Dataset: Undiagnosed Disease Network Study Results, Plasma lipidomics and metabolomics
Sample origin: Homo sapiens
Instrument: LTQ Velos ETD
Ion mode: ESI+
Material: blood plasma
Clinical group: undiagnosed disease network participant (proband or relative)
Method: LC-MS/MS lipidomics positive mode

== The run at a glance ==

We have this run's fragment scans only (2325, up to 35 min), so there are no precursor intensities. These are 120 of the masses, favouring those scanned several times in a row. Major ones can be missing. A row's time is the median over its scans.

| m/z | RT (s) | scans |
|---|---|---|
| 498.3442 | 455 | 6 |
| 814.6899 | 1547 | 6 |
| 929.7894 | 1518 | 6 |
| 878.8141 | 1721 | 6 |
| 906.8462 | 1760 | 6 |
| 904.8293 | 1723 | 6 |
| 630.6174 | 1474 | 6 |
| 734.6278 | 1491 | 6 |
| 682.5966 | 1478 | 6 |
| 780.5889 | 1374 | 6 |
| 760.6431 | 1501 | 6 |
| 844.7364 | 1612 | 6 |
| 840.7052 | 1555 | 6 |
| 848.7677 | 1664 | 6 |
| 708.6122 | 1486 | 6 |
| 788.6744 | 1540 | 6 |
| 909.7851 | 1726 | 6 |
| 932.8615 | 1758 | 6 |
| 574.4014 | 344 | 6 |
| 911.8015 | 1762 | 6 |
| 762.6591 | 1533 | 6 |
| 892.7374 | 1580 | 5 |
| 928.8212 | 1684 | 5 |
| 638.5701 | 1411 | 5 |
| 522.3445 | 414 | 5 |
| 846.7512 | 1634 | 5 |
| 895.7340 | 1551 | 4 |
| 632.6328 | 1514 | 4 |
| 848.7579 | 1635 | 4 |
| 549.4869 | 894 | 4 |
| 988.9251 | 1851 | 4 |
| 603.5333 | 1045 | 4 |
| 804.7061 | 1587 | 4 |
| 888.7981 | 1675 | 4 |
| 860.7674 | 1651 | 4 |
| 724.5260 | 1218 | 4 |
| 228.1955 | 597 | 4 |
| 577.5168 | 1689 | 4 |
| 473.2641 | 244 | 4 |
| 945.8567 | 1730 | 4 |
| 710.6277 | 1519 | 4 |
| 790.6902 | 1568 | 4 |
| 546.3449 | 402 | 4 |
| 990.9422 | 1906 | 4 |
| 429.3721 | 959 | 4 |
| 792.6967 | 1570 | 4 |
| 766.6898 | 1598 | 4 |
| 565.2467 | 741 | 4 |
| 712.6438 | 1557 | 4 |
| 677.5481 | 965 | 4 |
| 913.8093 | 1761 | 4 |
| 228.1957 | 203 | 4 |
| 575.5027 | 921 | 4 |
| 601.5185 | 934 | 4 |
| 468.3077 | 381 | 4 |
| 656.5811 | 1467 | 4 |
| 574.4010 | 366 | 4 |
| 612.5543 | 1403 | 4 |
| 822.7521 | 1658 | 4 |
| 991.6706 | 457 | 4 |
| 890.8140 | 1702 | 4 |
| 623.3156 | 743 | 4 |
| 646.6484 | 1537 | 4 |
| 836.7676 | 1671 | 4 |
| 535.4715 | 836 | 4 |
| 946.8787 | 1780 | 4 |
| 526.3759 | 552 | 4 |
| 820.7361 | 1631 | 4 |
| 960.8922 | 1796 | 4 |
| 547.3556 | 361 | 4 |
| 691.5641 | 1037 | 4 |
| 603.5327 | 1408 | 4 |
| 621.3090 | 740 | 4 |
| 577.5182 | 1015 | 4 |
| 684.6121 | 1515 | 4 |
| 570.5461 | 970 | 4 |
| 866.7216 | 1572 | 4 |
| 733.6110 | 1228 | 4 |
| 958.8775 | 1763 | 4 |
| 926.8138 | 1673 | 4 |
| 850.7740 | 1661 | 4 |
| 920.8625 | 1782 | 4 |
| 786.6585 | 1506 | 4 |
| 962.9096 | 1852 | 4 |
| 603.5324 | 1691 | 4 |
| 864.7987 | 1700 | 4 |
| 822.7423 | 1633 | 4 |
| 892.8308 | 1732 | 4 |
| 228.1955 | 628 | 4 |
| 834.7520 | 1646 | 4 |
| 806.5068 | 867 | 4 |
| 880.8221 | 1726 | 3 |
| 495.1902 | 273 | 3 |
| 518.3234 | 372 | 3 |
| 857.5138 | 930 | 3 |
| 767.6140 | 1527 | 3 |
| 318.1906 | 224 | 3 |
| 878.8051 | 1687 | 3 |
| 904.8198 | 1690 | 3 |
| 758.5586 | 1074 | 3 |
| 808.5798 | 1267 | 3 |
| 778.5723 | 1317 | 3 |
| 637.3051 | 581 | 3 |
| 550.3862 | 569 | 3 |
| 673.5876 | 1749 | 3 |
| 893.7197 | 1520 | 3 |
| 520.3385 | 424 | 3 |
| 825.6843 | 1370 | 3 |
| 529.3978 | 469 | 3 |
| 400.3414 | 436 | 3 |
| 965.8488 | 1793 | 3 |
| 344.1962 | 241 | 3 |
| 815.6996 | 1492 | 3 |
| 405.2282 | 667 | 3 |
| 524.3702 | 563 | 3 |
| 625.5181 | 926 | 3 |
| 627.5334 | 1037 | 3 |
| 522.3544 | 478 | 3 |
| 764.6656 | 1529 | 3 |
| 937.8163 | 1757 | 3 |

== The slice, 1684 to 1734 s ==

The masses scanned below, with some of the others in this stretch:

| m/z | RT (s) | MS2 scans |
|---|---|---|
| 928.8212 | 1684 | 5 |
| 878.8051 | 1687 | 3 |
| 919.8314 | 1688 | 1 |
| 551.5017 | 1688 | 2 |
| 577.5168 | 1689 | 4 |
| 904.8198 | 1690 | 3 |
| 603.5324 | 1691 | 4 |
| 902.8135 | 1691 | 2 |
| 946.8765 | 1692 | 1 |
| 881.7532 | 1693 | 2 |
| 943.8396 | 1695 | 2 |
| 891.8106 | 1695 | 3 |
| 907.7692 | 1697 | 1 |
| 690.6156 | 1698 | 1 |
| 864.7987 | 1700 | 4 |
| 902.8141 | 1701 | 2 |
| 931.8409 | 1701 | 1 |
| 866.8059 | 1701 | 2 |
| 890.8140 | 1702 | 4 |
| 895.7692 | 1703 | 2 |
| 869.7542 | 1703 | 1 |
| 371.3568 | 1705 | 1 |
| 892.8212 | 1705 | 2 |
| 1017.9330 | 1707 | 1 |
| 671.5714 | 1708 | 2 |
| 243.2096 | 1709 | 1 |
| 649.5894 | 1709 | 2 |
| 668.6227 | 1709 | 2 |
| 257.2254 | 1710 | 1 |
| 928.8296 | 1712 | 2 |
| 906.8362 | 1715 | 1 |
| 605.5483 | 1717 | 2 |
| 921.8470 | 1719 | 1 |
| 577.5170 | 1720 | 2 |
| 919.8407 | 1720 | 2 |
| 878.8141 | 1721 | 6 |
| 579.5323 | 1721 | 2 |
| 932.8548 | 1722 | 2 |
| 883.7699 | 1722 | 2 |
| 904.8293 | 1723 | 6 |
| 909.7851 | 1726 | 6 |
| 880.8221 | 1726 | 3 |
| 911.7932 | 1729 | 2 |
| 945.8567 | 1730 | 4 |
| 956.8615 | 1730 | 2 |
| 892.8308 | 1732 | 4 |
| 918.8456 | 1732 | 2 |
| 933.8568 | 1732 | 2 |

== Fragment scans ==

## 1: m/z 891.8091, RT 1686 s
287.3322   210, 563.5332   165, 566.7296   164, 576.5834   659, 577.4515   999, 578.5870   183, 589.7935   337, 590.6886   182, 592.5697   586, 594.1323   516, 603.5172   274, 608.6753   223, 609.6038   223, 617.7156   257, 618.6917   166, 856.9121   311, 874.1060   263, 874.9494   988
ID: Tentative composition C55H107N2O6+. This ion alone may not settle the call.

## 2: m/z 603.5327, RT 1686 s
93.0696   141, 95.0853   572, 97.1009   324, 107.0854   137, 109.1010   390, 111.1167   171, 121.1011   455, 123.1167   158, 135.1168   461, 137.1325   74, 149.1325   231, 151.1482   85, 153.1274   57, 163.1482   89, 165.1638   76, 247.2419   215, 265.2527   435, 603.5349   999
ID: Composition C39H71O4+; not identified further. Confidence 1.00. Likely class: Glycerolipids.
Peak assignments:
  93.0696 C7H9+
  95.0853 C7H11+
  97.1009 C7H13+
  107.0854 C8H11+
  109.1010 C8H13+
  111.1167 C8H15+
  121.1011 C9H13+
  123.1167 C9H15+
  135.1168 C10H15+
  137.1325 C10H17+
  149.1325 C11H17+
  151.1482 C11H19+
  153.1274 C10H17O+
  163.1482 C12H19+
  165.1638 C12H21+
  247.2419 C18H31+
  265.2527 C18H33O+
  603.5349 C39H71O4+ (precursor)

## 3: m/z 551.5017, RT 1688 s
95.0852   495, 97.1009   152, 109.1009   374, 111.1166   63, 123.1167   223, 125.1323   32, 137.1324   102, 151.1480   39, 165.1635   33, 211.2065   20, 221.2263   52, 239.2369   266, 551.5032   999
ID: Composition C35H67O4+; not identified further. Confidence 1.00. Likely class: Glycerolipids.
Peak assignments:
  95.0852 C7H11+
  97.1009 C7H13+
  109.1009 C8H13+
  111.1166 C8H15+
  123.1167 C9H15+
  125.1323 C9H17+
  137.1324 C10H17+
  151.1480 C11H19+
  165.1635 C12H21+
  221.2263 C16H29+
  239.2369 C16H31O+
  551.5032 C35H67O4+ (precursor)

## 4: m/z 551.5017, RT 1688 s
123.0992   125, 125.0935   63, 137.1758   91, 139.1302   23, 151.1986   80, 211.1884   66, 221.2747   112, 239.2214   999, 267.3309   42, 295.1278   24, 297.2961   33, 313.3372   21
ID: Composition C35H67O4+; not identified further. A better scan would help confirm this.

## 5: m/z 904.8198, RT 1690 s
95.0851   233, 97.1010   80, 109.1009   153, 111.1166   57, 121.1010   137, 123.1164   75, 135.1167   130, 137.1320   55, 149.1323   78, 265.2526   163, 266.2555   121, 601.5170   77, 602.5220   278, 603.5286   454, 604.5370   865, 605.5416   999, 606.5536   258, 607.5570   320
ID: Composition C57H108NO6+; not identified further. The selected precursor is its M+2 isotope peak.

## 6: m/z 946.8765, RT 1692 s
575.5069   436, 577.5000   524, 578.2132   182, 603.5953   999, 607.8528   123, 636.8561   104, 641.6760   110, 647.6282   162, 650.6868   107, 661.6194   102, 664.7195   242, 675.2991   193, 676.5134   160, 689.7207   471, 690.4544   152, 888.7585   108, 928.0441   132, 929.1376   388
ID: Tentative composition C60H116NO6+.

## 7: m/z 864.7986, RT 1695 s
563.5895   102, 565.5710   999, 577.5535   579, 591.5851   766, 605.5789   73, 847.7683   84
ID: Composition C54H106NO6+; not identified further. A better scan would help confirm this.

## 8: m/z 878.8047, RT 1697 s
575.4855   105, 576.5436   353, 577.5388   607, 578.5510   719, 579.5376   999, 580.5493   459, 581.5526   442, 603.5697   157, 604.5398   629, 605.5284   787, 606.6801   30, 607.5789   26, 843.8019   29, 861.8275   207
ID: Tentative composition C55H106NO6+. The selected precursor is its M+2 isotope peak.

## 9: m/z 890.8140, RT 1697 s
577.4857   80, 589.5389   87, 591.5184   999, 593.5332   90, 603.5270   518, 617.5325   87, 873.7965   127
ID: Composition C56H108NO6+; not identified further. A better scan would help confirm this.

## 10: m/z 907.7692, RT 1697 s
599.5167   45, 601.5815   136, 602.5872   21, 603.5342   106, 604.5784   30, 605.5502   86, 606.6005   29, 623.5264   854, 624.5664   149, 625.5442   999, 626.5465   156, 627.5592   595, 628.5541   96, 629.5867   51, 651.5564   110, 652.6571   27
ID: Composition C54H103N2O8+; not identified further. A better scan would help confirm this. Confidence 0.94.
Peak assignments:
  603.5342 C39H71O4+
  605.5502 C39H73O4+
  623.5264 C38H71O6+
  627.5592 C41H73NO3+•
  629.5867 C42H77O3+
  651.5564 C40H75O6+

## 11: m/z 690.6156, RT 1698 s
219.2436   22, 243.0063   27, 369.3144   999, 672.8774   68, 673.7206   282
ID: A weak lead: CE 20:4, C47H76O2, [M+NH4]+. A better scan would help confirm this. Confidence 0.68.
Peak assignments:
  369.3144 C26H41O+

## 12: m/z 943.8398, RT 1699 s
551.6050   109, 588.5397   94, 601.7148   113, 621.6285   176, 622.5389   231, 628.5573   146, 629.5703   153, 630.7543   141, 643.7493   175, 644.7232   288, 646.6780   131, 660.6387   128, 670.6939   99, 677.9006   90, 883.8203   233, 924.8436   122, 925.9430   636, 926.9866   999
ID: Tentative composition C59H111N2O6+. This ion alone may not settle the call.

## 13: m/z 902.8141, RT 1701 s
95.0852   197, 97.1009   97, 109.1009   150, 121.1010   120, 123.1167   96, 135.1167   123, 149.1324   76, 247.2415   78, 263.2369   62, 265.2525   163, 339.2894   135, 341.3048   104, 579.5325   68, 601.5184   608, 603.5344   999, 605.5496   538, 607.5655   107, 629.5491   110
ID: [M+NH4]+ of TG 54:3, C57H104O6 (rule-based lipid annotation). Sum composition; the individual chains are not resolved.
Peak assignments:
  95.0852 C7H11+
  97.1009 C7H13+
  109.1009 C8H13+
  121.1010 C9H13+
  123.1167 C9H15+
  135.1167 C10H15+
  149.1324 C11H17+
  247.2415 C18H31+
  263.2369 C18H31O+
  265.2525 C18H33O+
  339.2894 C21H39O3+
  341.3048 C21H41O3+
  579.5325 C37H71O4+
  601.5184 C39H69O4+
  603.5344 C39H71O4+
  605.5496 C39H73O4+
  607.5655 C39H75O4+
  629.5491 C41H73O4+

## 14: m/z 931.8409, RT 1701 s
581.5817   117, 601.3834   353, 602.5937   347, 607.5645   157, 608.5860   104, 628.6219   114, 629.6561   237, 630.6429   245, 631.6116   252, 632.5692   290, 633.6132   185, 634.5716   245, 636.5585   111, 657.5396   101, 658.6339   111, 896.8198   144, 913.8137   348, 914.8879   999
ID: Tentative composition C58H111N2O6+. This ion alone may not settle the call.

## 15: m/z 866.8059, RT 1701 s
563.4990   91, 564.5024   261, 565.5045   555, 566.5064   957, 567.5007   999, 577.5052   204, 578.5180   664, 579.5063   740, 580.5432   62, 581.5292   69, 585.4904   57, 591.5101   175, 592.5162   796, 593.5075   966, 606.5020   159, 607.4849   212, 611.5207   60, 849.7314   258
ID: Tentative composition C54H106NO6+. The selected precursor is its M+2 isotope peak.

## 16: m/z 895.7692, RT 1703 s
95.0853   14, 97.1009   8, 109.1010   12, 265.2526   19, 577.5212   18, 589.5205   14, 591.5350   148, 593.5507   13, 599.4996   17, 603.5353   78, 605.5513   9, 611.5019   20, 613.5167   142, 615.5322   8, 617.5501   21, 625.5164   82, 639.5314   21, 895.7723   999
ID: Ion C56H104NaO6+, likely [M+Na]+ of C56H104O6; structure open. Confidence 0.98.
Peak assignments:
  95.0853 C7H11+
  97.1009 C7H13+
  109.1010 C8H13+
  265.2526 C18H33O+
  589.5205 C38H69O4+
  591.5350 C38H71O4+
  593.5507 C38H73O4+
  599.4996 C37H68NaO4+
  603.5353 C39H71O4+
  605.5513 C39H73O4+
  611.5019 C38H68NaO4+
  625.5164 C39H70NaO4+
  639.5314 C40H72NaO4+
  895.7723 C56H104NaO6+ (precursor)

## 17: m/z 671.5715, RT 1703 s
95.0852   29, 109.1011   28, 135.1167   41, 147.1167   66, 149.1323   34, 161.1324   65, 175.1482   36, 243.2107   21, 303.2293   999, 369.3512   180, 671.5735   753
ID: A weak lead: CE 18:2, C45H76O2, [M+Na]+. Confidence 0.58.
Peak assignments:
  135.1167 C10H15+
  147.1167 C11H15+
  161.1324 C12H17+
  303.2293 C18H32NaO2+
  369.3512 C27H45+
  671.5735 C45H76NaO2+ (precursor)

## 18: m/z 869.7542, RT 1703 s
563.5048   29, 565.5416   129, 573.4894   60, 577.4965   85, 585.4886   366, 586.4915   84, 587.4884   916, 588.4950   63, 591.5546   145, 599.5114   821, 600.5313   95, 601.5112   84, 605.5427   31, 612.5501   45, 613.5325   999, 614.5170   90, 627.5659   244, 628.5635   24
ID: Composition C54H102NaO6+; not identified further. A better scan would help confirm this.

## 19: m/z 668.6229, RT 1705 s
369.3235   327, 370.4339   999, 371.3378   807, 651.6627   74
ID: Tentative composition C45H80NO2+. The selected precursor is its M+2 isotope peak.

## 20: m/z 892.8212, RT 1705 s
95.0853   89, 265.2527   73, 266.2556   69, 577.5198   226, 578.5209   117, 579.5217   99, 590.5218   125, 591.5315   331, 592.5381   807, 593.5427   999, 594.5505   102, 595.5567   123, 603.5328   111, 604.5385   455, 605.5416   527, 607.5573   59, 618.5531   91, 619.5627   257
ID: Composition C56H108NO6+; not identified further. The selected precursor is its M+2 isotope peak.

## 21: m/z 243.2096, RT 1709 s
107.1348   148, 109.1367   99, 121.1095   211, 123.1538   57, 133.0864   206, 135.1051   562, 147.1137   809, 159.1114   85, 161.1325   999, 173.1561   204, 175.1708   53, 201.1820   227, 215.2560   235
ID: Composition C18H27+; not identified further. A better scan would help confirm this. Much of the strong signal is not assigned to this ion.

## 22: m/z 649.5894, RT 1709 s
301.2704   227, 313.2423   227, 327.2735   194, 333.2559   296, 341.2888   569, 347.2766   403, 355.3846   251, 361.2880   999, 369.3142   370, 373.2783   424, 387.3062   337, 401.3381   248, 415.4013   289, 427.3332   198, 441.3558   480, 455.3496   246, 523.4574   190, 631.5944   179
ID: Elutes with scan 17, and together they fit one molecule, C45H76O2, as [M+Na]+ there and [M+H]+ here. So this ion is probably C45H77O2+.

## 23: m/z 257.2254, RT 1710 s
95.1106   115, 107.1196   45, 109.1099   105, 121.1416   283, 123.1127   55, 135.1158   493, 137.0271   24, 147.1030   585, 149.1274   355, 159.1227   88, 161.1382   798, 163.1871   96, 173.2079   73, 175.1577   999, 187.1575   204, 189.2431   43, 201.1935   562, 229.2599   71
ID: Composition C19H29+; not identified further. A better scan would help confirm this. Much of the strong signal is not assigned to this ion.

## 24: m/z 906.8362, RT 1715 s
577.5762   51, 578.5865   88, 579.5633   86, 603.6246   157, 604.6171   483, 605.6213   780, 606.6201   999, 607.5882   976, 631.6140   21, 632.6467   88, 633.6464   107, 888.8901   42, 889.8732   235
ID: Tentative composition C57H110NO6+. The selected precursor is its M+2 isotope peak. Confidence 0.84.

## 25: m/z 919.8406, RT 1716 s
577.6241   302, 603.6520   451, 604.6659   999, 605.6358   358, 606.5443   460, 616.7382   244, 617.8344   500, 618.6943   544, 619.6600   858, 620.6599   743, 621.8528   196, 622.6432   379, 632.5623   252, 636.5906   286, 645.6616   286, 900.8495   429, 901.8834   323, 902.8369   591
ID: Composition C57H111N2O6+; not identified further. This ion alone may not settle the call. Confidence 0.94.
Peak assignments:
  603.6520 C41H83N2+
  605.6358 C40H81N2O+
  606.5443 C38H72NO4+
  622.6432 C45H82+•
  632.5623 C40H74NO4+
  636.5906 C40H78NO4+
  902.8369 C57H110N2O5+•

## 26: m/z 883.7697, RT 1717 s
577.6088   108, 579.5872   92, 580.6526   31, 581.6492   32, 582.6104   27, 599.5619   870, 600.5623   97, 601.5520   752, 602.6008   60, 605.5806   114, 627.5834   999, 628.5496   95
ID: Tentative composition C55H104NaO6+. Confidence 0.89. Likely class: Glycerolipids. A better scan would help confirm this.
Peak assignments:
  579.5872 C42H75+
  599.5619 C37H75O5+
  601.5520 C38H74NaO3+

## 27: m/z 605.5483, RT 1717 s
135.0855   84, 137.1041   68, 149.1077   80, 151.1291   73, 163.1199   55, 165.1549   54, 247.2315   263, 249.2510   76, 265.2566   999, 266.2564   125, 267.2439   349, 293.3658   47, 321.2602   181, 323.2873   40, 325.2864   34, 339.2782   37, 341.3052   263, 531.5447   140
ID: Tentative composition C39H73O4+.

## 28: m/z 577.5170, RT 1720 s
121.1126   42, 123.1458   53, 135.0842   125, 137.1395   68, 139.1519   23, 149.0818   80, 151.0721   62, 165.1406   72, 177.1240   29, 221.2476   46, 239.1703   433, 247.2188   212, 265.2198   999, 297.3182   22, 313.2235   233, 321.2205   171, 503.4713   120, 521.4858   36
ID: Composition C37H69O4+; not identified further. A better scan would help confirm this. Much of the strong signal is not assigned to this ion.

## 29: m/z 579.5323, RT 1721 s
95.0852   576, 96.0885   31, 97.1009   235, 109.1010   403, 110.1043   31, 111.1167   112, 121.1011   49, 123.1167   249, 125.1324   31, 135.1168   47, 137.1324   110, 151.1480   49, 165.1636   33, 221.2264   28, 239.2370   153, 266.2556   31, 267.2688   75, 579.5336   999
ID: Tentative composition C37H71O4+.
Peak assignments:
  95.0852 C7H11+
  97.1009 C7H13+
  109.1010 C8H13+
  111.1167 C8H15+
  121.1011 C9H13+
  123.1167 C9H15+
  125.1324 C9H17+
  135.1168 C10H15+
  137.1324 C10H17+
  151.1480 C11H19+
  165.1636 C12H21+
  221.2264 C16H29+
  239.2370 C16H31O+
  267.2688 C18H35O+
  579.5336 C37H71O4+ (precursor)

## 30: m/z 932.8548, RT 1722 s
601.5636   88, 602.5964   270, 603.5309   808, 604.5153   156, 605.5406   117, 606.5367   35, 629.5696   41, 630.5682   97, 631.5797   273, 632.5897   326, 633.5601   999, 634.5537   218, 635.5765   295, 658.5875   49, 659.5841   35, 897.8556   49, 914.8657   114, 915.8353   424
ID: Composition C59H112NO6+; not identified further. The selected precursor is its M+2 isotope peak.

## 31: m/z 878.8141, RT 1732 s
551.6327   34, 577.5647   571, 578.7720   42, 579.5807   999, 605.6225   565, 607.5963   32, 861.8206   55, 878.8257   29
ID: Tentative composition C55H108NO6+. A better scan would help confirm this.

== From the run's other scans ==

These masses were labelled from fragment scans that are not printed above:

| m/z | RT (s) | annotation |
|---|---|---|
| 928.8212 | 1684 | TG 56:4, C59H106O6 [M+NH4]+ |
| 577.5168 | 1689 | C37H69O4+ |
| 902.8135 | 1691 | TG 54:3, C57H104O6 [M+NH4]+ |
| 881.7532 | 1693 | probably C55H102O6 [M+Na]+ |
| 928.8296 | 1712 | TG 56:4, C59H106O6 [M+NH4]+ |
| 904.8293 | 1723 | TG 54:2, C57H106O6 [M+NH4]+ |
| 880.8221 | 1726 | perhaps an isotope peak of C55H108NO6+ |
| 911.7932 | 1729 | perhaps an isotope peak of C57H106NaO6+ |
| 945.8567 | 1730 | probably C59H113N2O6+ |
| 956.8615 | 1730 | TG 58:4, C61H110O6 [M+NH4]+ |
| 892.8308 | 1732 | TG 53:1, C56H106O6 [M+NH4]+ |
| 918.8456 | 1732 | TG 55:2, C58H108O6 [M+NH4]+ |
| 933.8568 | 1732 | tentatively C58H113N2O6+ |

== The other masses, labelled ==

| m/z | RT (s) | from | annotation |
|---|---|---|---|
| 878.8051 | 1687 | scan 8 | perhaps an isotope peak of C55H106NO6+ |
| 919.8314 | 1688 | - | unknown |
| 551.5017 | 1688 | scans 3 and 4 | C35H67O4+ |
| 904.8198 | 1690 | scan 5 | perhaps an isotope peak of C57H108NO6+ |
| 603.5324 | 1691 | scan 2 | C39H71O4+ |
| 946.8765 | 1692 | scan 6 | tentatively C60H116NO6+ |
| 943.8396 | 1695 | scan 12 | tentatively C59H111N2O6+ |
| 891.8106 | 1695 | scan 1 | tentatively C55H107N2O6+ |
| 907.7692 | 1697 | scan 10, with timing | probably C54H103N2O8+, though it may just be [M+Na]+ of the molecule that gives 902.8141 (TG 54:3) |
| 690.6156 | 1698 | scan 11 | tentatively CE 20:4, C47H76O2 [M+NH4]+ |
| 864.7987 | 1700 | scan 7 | probably C54H106NO6+ |
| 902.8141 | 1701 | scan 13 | TG 54:3, C57H104O6 [M+NH4]+ |
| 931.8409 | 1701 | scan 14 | tentatively C58H111N2O6+ |
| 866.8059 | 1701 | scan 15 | perhaps an isotope peak of C54H106NO6+ |
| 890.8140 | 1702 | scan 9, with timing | probably [M+NH4]+ of the molecule that gives 895.7692 (C56H104O6) |
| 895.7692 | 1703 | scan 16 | probably C56H104O6 [M+Na]+ |
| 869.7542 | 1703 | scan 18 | probably C54H102NaO6+ |
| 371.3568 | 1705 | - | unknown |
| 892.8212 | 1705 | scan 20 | perhaps an isotope peak of C56H108NO6+ |
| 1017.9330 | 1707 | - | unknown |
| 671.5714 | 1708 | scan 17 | tentatively CE 18:2, C45H76O2 [M+Na]+ |
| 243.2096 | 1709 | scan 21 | probably C18H27+ (the spectrum may be mixed) |
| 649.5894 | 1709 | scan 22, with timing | probably [M+H]+ of the molecule that gives 671.5714 (tentatively CE 18:2) |
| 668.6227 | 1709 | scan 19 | perhaps an isotope peak of C45H80NO2+ |
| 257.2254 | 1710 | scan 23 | probably C19H29+ (the spectrum may be mixed) |
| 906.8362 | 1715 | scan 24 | perhaps an isotope peak of C57H110NO6+ |
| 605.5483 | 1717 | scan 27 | tentatively C39H73O4+ |
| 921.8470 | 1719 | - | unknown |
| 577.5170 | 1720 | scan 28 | probably C37H69O4+ (the spectrum may be mixed) |
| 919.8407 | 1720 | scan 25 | probably C57H111N2O6+ |
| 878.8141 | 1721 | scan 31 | tentatively C55H108NO6+ |
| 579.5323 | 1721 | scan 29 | tentatively C37H71O4+ |
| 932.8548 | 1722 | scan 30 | perhaps an isotope peak of C59H112NO6+ |
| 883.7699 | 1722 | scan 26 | tentatively C55H104NaO6+ |
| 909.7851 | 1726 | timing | probably [M+Na]+ of the molecule that gives 904.8293 (TG 54:2) |

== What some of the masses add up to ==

- At 1703 s, 2 masses probably come from one molecule, C56H104O6: 895.7692 [M+Na]+ and 890.8140 [M+NH4]+.
- At 1708 s, 2 masses probably come from one molecule, tentatively CE 18:2 (C45H76O2): 671.5714 [M+Na]+ and 649.5894 [M+H]+.
- At 1723 s, 2 masses probably come from one molecule, TG 54:2 (C57H106O6): 904.8293 [M+NH4]+ and 909.7851 [M+Na]+.